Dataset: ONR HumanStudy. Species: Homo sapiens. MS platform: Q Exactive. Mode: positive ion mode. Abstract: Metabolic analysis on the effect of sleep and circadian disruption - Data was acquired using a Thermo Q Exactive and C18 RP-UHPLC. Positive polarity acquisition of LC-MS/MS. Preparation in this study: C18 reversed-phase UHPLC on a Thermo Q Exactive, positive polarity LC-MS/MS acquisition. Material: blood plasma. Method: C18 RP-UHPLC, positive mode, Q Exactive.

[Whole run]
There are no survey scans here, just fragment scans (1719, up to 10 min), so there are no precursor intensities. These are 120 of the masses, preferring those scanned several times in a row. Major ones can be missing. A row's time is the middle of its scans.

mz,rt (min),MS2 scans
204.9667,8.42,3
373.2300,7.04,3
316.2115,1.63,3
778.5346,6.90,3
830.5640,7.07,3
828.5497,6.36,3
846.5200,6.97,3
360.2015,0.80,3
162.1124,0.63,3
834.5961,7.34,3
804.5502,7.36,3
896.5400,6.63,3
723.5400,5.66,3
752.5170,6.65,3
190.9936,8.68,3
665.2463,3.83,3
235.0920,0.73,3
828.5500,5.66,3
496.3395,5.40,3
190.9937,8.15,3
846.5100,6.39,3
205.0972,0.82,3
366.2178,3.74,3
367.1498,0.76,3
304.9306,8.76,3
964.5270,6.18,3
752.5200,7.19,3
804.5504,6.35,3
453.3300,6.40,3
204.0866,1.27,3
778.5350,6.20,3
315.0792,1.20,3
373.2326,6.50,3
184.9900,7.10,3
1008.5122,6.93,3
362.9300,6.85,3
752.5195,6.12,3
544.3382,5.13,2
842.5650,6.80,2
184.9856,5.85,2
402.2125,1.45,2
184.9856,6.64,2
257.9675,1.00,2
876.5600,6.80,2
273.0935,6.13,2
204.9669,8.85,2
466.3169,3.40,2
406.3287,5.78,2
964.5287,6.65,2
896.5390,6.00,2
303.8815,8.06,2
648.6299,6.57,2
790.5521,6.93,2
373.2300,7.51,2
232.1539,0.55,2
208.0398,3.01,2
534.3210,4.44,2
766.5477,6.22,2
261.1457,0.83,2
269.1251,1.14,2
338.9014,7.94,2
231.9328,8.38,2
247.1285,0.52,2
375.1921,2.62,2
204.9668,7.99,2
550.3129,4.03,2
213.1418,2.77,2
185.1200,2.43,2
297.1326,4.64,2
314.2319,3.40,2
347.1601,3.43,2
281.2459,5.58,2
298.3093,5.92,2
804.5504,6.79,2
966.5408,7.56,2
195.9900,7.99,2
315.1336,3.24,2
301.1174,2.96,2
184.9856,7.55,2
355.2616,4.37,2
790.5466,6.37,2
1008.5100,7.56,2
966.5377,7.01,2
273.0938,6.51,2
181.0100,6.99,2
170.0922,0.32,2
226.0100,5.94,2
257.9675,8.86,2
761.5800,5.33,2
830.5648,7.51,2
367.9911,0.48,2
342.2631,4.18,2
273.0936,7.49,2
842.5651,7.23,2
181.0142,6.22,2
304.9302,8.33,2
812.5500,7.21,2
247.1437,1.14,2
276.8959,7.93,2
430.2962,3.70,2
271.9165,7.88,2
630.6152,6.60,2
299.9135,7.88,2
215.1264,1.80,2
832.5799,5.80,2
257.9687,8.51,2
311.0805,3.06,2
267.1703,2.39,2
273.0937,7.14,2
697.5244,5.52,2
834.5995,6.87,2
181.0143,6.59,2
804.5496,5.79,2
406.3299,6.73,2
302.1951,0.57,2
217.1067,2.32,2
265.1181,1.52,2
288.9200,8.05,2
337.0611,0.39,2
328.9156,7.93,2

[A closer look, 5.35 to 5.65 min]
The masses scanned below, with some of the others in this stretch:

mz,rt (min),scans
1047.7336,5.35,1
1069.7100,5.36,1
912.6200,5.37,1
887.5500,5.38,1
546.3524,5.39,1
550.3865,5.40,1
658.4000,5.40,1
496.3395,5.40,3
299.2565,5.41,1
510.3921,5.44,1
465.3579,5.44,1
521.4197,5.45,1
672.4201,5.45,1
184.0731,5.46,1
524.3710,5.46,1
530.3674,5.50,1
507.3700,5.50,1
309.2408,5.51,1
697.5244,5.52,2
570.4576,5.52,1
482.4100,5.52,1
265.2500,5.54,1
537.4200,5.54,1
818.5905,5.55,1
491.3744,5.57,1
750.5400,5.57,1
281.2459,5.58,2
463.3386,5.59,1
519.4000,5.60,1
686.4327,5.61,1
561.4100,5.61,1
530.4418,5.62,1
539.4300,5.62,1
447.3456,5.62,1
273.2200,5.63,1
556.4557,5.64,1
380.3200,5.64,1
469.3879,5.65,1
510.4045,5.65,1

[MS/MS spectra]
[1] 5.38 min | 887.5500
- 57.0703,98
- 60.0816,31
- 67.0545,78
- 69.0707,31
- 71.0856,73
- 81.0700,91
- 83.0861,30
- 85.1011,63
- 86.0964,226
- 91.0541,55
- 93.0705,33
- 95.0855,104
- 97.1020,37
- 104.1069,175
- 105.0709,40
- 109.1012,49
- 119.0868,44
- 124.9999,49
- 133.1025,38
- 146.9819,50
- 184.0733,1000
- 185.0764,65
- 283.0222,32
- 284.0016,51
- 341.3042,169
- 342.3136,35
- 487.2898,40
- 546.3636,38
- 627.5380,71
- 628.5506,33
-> Small ions: 104.1069 C5H14NO+, 95.0855 C7H11+, 91.0541 C7H7+, 86.0964 C5H12N+, 85.1011 C6H13+, 81.0700 C6H9+, 71.0856 C5H11+, 67.0545 C5H7+, 57.0703 C4H9+. No formula scored well. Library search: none.

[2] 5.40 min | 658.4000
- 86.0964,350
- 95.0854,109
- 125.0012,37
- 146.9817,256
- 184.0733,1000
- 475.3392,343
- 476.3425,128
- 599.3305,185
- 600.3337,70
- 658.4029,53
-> Small ions: 95.0854 C7H11+, 86.0964 C5H12N+. No formula scored well. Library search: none.

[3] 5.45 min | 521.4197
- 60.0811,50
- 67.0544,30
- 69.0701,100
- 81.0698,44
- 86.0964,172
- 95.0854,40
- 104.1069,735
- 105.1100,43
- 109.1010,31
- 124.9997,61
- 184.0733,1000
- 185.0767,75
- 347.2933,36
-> Small ions: 104.1069 C5H14NO+, 86.0964 C5H12N+, 69.0701 C5H9+, 60.0811 C3H10N+. No formula scored well. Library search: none.

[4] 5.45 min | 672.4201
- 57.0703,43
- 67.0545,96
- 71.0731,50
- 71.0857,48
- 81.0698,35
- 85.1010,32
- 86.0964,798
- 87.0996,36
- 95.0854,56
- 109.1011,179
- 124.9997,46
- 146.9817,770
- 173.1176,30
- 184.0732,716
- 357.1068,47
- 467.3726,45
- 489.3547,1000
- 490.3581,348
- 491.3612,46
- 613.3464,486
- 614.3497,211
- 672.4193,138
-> A weak lead: PC 25:1;O, C33H64NO9P, [M+Na]+. Estimated probability 0.50.
Peak formulas, by exact mass: 57.0703 C4H9+ | 67.0545 C5H7+ | 71.0857 C5H11+ | 86.0964 C5H12N+ | 95.0854 C7H11+ | 109.1011 C8H13+ | 146.9817 C2H5NaO4P+ | 357.1068 C14H23NaO7P+ | 613.3464 C30H55NaO9P+ (C3H9N lost) | 672.4193 C33H64NNaO9P+ (precursor)

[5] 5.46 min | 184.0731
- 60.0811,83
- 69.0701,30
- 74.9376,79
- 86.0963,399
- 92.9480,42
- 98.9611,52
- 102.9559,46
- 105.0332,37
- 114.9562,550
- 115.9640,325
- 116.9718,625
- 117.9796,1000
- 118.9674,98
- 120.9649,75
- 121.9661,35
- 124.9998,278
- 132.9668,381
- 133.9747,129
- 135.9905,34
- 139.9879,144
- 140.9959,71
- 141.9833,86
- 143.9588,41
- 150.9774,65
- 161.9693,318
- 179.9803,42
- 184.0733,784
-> Tentative composition C5H15NO4P+. Much of the strong signal is not assigned to this ion.

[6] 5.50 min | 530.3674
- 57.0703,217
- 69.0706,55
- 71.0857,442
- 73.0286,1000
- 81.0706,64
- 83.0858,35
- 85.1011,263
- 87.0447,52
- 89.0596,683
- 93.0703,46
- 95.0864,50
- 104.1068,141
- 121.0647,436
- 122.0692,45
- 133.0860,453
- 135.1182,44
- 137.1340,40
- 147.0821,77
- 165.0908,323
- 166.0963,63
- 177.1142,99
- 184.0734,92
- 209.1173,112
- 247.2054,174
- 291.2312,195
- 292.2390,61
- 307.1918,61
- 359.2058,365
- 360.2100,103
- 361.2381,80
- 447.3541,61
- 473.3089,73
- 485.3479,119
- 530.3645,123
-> [M+NH4]+ of C28H48O8; a weak lead is CCCCCCCCc1ccc(OCCOCCOCCOCCOCCOCCOCC=O)cc1 or something close to it. Estimated probability 0.51.
Peak formulas, by exact mass: 57.0703 C4H9+ | 69.0706 C5H9+ | 71.0857 C5H11+ | 73.0286 C3H5O2+ | 81.0706 C6H9+ | 85.1011 C6H13+ | 87.0447 C4H7O2+ | 93.0703 C7H9+ | 95.0864 C7H11+ | 121.0647 C8H9O+ | 165.0908 C10H13O2+ | 209.1173 C12H17O3+ | 247.2054 C17H27O+ | 291.2312 C19H31O2+ | 359.2058 C18H31O7+ (C10H21NO lost) | 473.3089 C25H45O8+ (C3H7N lost) | 485.3479 C27H49O7+ (CH3NO lost) | 530.3645 C28H52NO8+ (precursor)

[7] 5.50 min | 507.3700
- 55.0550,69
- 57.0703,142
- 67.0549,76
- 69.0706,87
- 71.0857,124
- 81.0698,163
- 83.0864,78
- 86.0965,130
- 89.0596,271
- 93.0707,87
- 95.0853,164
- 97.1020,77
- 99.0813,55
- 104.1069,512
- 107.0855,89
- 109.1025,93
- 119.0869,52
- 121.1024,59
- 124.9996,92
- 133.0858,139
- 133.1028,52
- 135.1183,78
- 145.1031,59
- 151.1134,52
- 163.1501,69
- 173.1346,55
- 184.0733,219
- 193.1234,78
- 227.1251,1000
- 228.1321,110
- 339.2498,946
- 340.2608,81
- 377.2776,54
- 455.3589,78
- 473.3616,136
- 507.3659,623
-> Small ions: 107.0855 C8H11+, 104.1069 C5H14NO+, 99.0813 C6H11O+, 97.1020 C7H13+, 95.0853 C7H11+, 93.0707 C7H9+, 89.0596 C4H9O2+, 86.0965 C5H12N+, 83.0864 C6H11+, 81.0698 C6H9+, 71.0857 C5H11+, 69.0706 C5H9+, 67.0549 C5H7+, 57.0703 C4H9+, 55.0550 C4H7+. No formula scored well. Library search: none.

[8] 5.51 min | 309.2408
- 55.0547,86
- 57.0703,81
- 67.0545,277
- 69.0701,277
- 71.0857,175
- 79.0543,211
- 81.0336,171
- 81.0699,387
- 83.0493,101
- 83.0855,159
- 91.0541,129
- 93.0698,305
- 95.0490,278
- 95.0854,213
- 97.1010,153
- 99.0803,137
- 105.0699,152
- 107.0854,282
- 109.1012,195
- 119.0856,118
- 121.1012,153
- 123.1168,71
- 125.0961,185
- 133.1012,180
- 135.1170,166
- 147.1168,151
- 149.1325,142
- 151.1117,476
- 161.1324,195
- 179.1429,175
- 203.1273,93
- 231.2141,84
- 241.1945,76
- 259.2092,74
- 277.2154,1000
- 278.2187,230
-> Probably FA 18:3;O methyl ester, C19H32O3, as [M+H]+. Estimated probability 0.75.
Peak formulas, by exact mass: 55.0547 C4H7+ | 57.0703 C4H9+ | 67.0545 C5H7+ | 69.0701 C5H9+ | 71.0857 C5H11+ | 79.0543 C6H7+ | 81.0336 C5H5O+ | 81.0699 C6H9+ | 83.0493 C5H7O+ | 83.0855 C6H11+ | 91.0541 C7H7+ | 93.0698 C7H9+ | 95.0490 C6H7O+ | 95.0854 C7H11+ | 97.1010 C7H13+ | 99.0803 C6H11O+ | 105.0699 C8H9+ | 107.0854 C8H11+ | 109.1012 C8H13+ | 119.0856 C9H11+ (C10H22O3 lost) | 121.1012 C9H13+ (C10H20O3 lost) | 123.1168 C9H15+ (C10H18O3 lost) | 125.0961 C8H13O+ (C11H20O2 lost) | 133.1012 C10H13+ (C9H20O3 lost) | 135.1170 C10H15+ (C9H18O3 lost) | 147.1168 C11H15+ (C8H18O3 lost) | 149.1325 C11H17+ (C8H16O3 lost) | 151.1117 C10H15O+ (C9H18O2 lost) | 161.1324 C12H17+ (C7H16O3 lost) | 179.1429 C12H19O+ (C7H14O2 lost) | 241.1945 C18H25+ | 277.2154 C18H29O2+ (CH4O lost)

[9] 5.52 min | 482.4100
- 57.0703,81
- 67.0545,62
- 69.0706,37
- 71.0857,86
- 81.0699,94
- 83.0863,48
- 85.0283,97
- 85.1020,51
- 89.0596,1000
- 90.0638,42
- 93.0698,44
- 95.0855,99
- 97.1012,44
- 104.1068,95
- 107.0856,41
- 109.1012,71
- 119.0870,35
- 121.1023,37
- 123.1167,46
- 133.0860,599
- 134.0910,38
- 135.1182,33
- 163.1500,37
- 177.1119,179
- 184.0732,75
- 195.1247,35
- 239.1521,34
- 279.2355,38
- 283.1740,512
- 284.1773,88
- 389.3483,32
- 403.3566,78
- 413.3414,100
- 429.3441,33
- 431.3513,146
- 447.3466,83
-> Small ions: 109.1012 C8H13+, 104.1068 C5H14NO+, 95.0855 C7H11+, 89.0596 C4H9O2+, 85.1020 C6H13+, 85.0283 C4H5O2+, 81.0699 C6H9+, 71.0857 C5H11+, 67.0545 C5H7+, 57.0703 C4H9+. No formula scored well. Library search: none.

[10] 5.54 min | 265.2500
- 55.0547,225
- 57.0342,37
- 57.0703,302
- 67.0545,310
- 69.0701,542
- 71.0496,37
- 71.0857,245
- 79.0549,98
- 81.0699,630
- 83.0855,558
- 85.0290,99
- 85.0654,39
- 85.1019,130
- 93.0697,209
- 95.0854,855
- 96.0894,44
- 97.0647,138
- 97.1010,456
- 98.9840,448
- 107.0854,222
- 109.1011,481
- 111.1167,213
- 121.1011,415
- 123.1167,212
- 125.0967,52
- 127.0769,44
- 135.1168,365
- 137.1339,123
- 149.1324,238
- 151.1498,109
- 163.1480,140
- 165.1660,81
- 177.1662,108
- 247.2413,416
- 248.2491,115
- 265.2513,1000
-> Ion C18H33O+, likely [M+H-H2O]+ of C18H34O2; structure open. Estimated probability 0.92. Likely class: Fatty Acyls.
Peak formulas, by exact mass: 55.0547 C4H7+ | 57.0342 C3H5O+ | 57.0703 C4H9+ | 67.0545 C5H7+ (C13H26O lost) | 69.0701 C5H9+ (C13H24O lost) | 71.0496 C4H7O+ (C14H26 lost) | 71.0857 C5H11+ (C13H22O lost) | 79.0549 C6H7+ (C12H26O lost) | 81.0699 C6H9+ (C12H24O lost) | 83.0855 C6H11+ (C12H22O lost) | 85.0654 C5H9O+ (C13H24 lost) | 85.1019 C6H13+ (C12H20O lost) | 93.0697 C7H9+ (C11H24O lost) | 95.0854 C7H11+ (C11H22O lost) | 97.0647 C6H9O+ (C12H24 lost) | 97.1010 C7H13+ (C11H20O lost) | 107.0854 C8H11+ (C10H22O lost) | 109.1011 C8H13+ (C10H20O lost) | 111.1167 C8H15+ (C10H18O lost) | 121.1011 C9H13+ (C9H20O lost) | 123.1167 C9H15+ (C9H18O lost) | 125.0967 C8H13O+ (C10H20 lost) | 135.1168 C10H15+ (C8H18O lost) | 149.1324 C11H17+ (C7H16O lost) | 163.1480 C12H19+ (C6H14O lost) | 247.2413 C18H31+ (H2O lost) | 265.2513 C18H33O+ (precursor)

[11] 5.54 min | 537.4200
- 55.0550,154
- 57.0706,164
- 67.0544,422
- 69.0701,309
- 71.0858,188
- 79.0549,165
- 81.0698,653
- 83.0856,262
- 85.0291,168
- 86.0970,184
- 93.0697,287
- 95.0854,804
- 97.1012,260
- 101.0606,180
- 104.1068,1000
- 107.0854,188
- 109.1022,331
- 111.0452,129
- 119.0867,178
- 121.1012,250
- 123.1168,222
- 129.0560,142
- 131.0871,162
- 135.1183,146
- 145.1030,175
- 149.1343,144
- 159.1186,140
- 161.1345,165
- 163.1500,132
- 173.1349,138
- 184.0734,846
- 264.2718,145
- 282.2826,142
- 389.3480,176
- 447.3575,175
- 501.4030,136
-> Small ions: 123.1168 C9H15+, 121.1012 C9H13+, 109.1022 C8H13+, 107.0854 C8H11+, 104.1068 C5H14NO+, 101.0606 C5H9O2+, 97.1012 C7H13+, 95.0854 C7H11+, 93.0697 C7H9+, 86.0970 C5H12N+, 85.0291 C4H5O2+, 83.0856 C6H11+, 81.0698 C6H9+, 79.0549 C6H7+, 71.0858 C5H11+, 69.0701 C5H9+, 67.0544 C5H7+, 57.0706 C4H9+, 55.0550 C4H7+. No formula scored well. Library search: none.

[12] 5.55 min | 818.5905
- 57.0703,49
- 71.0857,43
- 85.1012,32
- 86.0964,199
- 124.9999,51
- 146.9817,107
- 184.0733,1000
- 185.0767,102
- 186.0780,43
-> A weak lead: PC 36:2;O2, C44H84NO10P, [M+H]+. Estimated probability 0.62.
Peak formulas, by exact mass: 57.0703 C4H9+ | 71.0857 C5H11+ | 86.0964 C5H12N+ | 124.9999 C2H6O4P+ | 184.0733 C5H15NO4P+

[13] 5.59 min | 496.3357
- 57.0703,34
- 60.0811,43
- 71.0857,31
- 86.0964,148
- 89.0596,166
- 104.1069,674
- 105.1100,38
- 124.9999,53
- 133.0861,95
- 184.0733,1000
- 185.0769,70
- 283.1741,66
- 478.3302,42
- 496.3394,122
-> LPC 16:0, C24H50NO7P, [M+H]+ (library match).
Peak formulas, by exact mass: 57.0703 C4H9+ | 60.0811 C3H10N+ | 71.0857 C5H11+ | 86.0964 C5H12N+ | 104.1069 C5H14NO+ | 124.9999 C2H6O4P+ | 184.0733 C5H15NO4P+ | 496.3394 C24H51NO7P+ (precursor)

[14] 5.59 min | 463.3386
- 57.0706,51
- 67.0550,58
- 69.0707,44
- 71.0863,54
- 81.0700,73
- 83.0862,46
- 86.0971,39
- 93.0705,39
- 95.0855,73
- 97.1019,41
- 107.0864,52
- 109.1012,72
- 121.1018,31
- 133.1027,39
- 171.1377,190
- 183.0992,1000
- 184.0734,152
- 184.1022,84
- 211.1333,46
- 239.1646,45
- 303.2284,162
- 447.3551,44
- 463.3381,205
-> Tentative composition C28H47O5+. A better scan would help confirm this. Much of the strong signal is not assigned to this ion.

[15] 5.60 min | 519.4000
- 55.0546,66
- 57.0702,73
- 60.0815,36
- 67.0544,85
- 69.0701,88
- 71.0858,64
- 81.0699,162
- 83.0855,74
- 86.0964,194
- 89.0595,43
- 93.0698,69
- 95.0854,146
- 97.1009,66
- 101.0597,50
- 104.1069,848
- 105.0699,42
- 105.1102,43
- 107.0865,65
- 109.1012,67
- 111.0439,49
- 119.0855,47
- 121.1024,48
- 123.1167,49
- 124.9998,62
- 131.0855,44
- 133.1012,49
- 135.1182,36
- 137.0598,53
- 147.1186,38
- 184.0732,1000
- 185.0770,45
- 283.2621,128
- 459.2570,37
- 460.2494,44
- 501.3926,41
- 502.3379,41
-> Small ions: 109.1012 C8H13+, 107.0865 C8H11+, 104.1069 C5H14NO+, 97.1009 C7H13+, 95.0854 C7H11+, 93.0698 C7H9+, 86.0964 C5H12N+, 83.0855 C6H11+, 81.0699 C6H9+, 71.0858 C5H11+, 69.0701 C5H9+, 67.0544 C5H7+, 57.0702 C4H9+, 55.0546 C4H7+. No formula scored well. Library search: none.

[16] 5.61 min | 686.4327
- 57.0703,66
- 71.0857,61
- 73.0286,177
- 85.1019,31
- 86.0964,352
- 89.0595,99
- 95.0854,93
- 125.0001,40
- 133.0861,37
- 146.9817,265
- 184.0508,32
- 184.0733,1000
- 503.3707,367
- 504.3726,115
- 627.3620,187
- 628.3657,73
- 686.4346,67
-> Tentative composition C34H66NNaO9P+. A better scan would help confirm this. Estimated probability 0.87.
Peak formulas, by exact mass: 57.0703 C4H9+ | 71.0857 C5H11+ | 73.0286 C3H5O2+ | 86.0964 C5H12N+ | 95.0854 C7H11+ | 146.9817 C2H5NaO4P+ | 627.3620 C31H57NaO9P+ (C3H9N lost) | 686.4346 C34H66NNaO9P+ (precursor)

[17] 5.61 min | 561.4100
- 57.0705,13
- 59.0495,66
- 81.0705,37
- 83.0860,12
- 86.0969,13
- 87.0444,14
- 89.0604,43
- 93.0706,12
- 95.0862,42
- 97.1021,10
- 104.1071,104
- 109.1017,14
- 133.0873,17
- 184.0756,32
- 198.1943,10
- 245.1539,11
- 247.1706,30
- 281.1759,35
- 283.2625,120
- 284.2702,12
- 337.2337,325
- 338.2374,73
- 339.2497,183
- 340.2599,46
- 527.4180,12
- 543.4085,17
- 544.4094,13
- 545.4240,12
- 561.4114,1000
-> Tentative composition C32H58NaO6+. A better scan would help confirm this. Estimated probability 0.65.
Peak formulas, by exact mass: 59.0495 C3H7O+ | 81.0705 C6H9+ | 87.0444 C4H7O2+ | 95.0862 C7H11+ | 109.1017 C8H13+ | 247.1706 C16H23O2+ | 281.1759 C16H25O4+ | 283.2625 C18H35O2+ | 337.2337 C18H34NaO4+ | 339.2497 C18H36NaO4+ | 561.4114 C32H58NaO6+ (precursor)

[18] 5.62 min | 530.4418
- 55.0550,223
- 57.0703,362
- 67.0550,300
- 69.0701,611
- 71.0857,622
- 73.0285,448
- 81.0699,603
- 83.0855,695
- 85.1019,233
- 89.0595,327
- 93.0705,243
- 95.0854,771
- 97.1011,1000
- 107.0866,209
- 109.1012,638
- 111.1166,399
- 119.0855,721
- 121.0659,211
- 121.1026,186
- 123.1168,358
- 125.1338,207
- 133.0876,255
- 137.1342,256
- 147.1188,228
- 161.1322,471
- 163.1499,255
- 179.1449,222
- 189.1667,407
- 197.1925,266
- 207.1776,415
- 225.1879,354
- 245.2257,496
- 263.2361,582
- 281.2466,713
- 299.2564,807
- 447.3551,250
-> Formula candidates: C30H60NO6+ 0.72. Under C30H60NO6+: peaks explained: 299.2564 C18H35O3+, 281.2466 C18H33O2+, 263.2361 C18H31O+, 245.2257 C18H29+, 161.1322 C12H17+, 123.1168 C9H15+, 119.0855 C9H11+, 111.1166 C8H15+, 109.1012 C8H13+, 107.0866 C8H11+, 97.1011 C7H13+, 95.0854 C7H11+, 93.0705 C7H9+, 85.1019 C6H13+, 83.0855 C6H11+, 81.0699 C6H9+, 73.0285 C3H5O2+, 71.0857 C5H11+, 69.0701 C5H9+, 67.0550 C5H7+, 57.0703 C4H9+, 55.0550 C4H7+. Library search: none.

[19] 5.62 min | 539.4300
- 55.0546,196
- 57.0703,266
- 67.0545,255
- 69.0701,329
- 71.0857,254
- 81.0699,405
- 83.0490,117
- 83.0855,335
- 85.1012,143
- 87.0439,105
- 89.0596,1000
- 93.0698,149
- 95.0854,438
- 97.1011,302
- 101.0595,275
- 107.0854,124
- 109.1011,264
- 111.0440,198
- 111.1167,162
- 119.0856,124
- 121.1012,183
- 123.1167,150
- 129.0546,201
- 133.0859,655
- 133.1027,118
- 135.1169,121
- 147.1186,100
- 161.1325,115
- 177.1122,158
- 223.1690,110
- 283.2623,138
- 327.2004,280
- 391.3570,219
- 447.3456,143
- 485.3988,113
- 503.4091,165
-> Neutral losses: 2 H2O to 503.4091, 3 H2O to 485.3988. Small ions: 161.1325 C12H17+, 135.1169 C10H15+, 123.1167 C9H15+, 121.1012 C9H13+, 119.0856 C9H11+, 111.1167 C8H15+, 109.1011 C8H13+, 107.0854 C8H11+, 97.1011 C7H13+, 95.0854 C7H11+, 93.0698 C7H9+, 89.0596 C4H9O2+, 87.0439 C4H7O2+, 85.1012 C6H13+, 83.0855 C6H11+, 81.0699 C6H9+, 71.0857 C5H11+, 69.0701 C5H9+, 67.0545 C5H7+, 57.0703 C4H9+, 55.0546 C4H7+. No formula scored well. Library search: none.

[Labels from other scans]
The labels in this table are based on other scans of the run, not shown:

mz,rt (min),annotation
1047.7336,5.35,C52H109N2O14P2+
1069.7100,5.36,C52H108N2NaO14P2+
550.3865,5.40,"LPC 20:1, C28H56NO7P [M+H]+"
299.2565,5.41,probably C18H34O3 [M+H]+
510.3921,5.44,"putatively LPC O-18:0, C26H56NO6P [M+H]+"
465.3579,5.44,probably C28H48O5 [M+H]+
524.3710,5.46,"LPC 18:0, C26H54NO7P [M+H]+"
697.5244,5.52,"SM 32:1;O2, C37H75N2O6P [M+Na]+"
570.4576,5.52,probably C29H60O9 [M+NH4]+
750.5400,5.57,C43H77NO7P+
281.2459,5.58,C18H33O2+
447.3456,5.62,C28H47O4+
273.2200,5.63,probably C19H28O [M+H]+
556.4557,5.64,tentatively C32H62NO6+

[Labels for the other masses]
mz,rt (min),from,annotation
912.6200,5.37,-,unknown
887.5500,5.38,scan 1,unknown
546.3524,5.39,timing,probably [M+Na]+ of the molecule that gives 524.3710 (LPC 18:0)
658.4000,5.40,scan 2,unknown
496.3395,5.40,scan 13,"putatively LPC 16:0, C24H50NO7P [M+H]+"
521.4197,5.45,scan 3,unknown
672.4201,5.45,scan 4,"tentatively PC 25:1;O, C33H64NO9P [M+Na]+"
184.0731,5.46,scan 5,tentatively C5H15NO4P+ (the spectrum may be mixed)
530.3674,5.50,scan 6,"tentatively CCCCCCCCc1ccc(OCCOCCOCCOCCOCCOCCOCC=O)cc1 or an isomer, C28H48O8 [M+NH4]+, usually a lab contaminant"
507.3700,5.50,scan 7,unknown
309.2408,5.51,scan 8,"likely FA 18:3;O methyl ester, C19H32O3 [M+H]+"
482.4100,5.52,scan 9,unknown
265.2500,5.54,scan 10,probably C18H34O2 [M+H-H2O]+
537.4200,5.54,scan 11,unknown
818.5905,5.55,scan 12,"tentatively PC 36:2;O2, C44H84NO10P [M+H]+"
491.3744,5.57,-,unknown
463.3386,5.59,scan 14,tentatively C28H47O5+ (the spectrum may be mixed)
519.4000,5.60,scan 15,unknown
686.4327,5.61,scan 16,tentatively C34H66NNaO9P+
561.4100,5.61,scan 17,tentatively C32H58NaO6+
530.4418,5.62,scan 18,unknown
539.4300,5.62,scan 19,unknown
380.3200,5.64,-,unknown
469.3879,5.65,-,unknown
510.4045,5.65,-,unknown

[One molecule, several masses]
- At 5.46 min, 2 masses probably come from one molecule, LPC 18:0 (C26H54NO7P): 524.3710 [M+H]+ and 546.3524 [M+Na]+.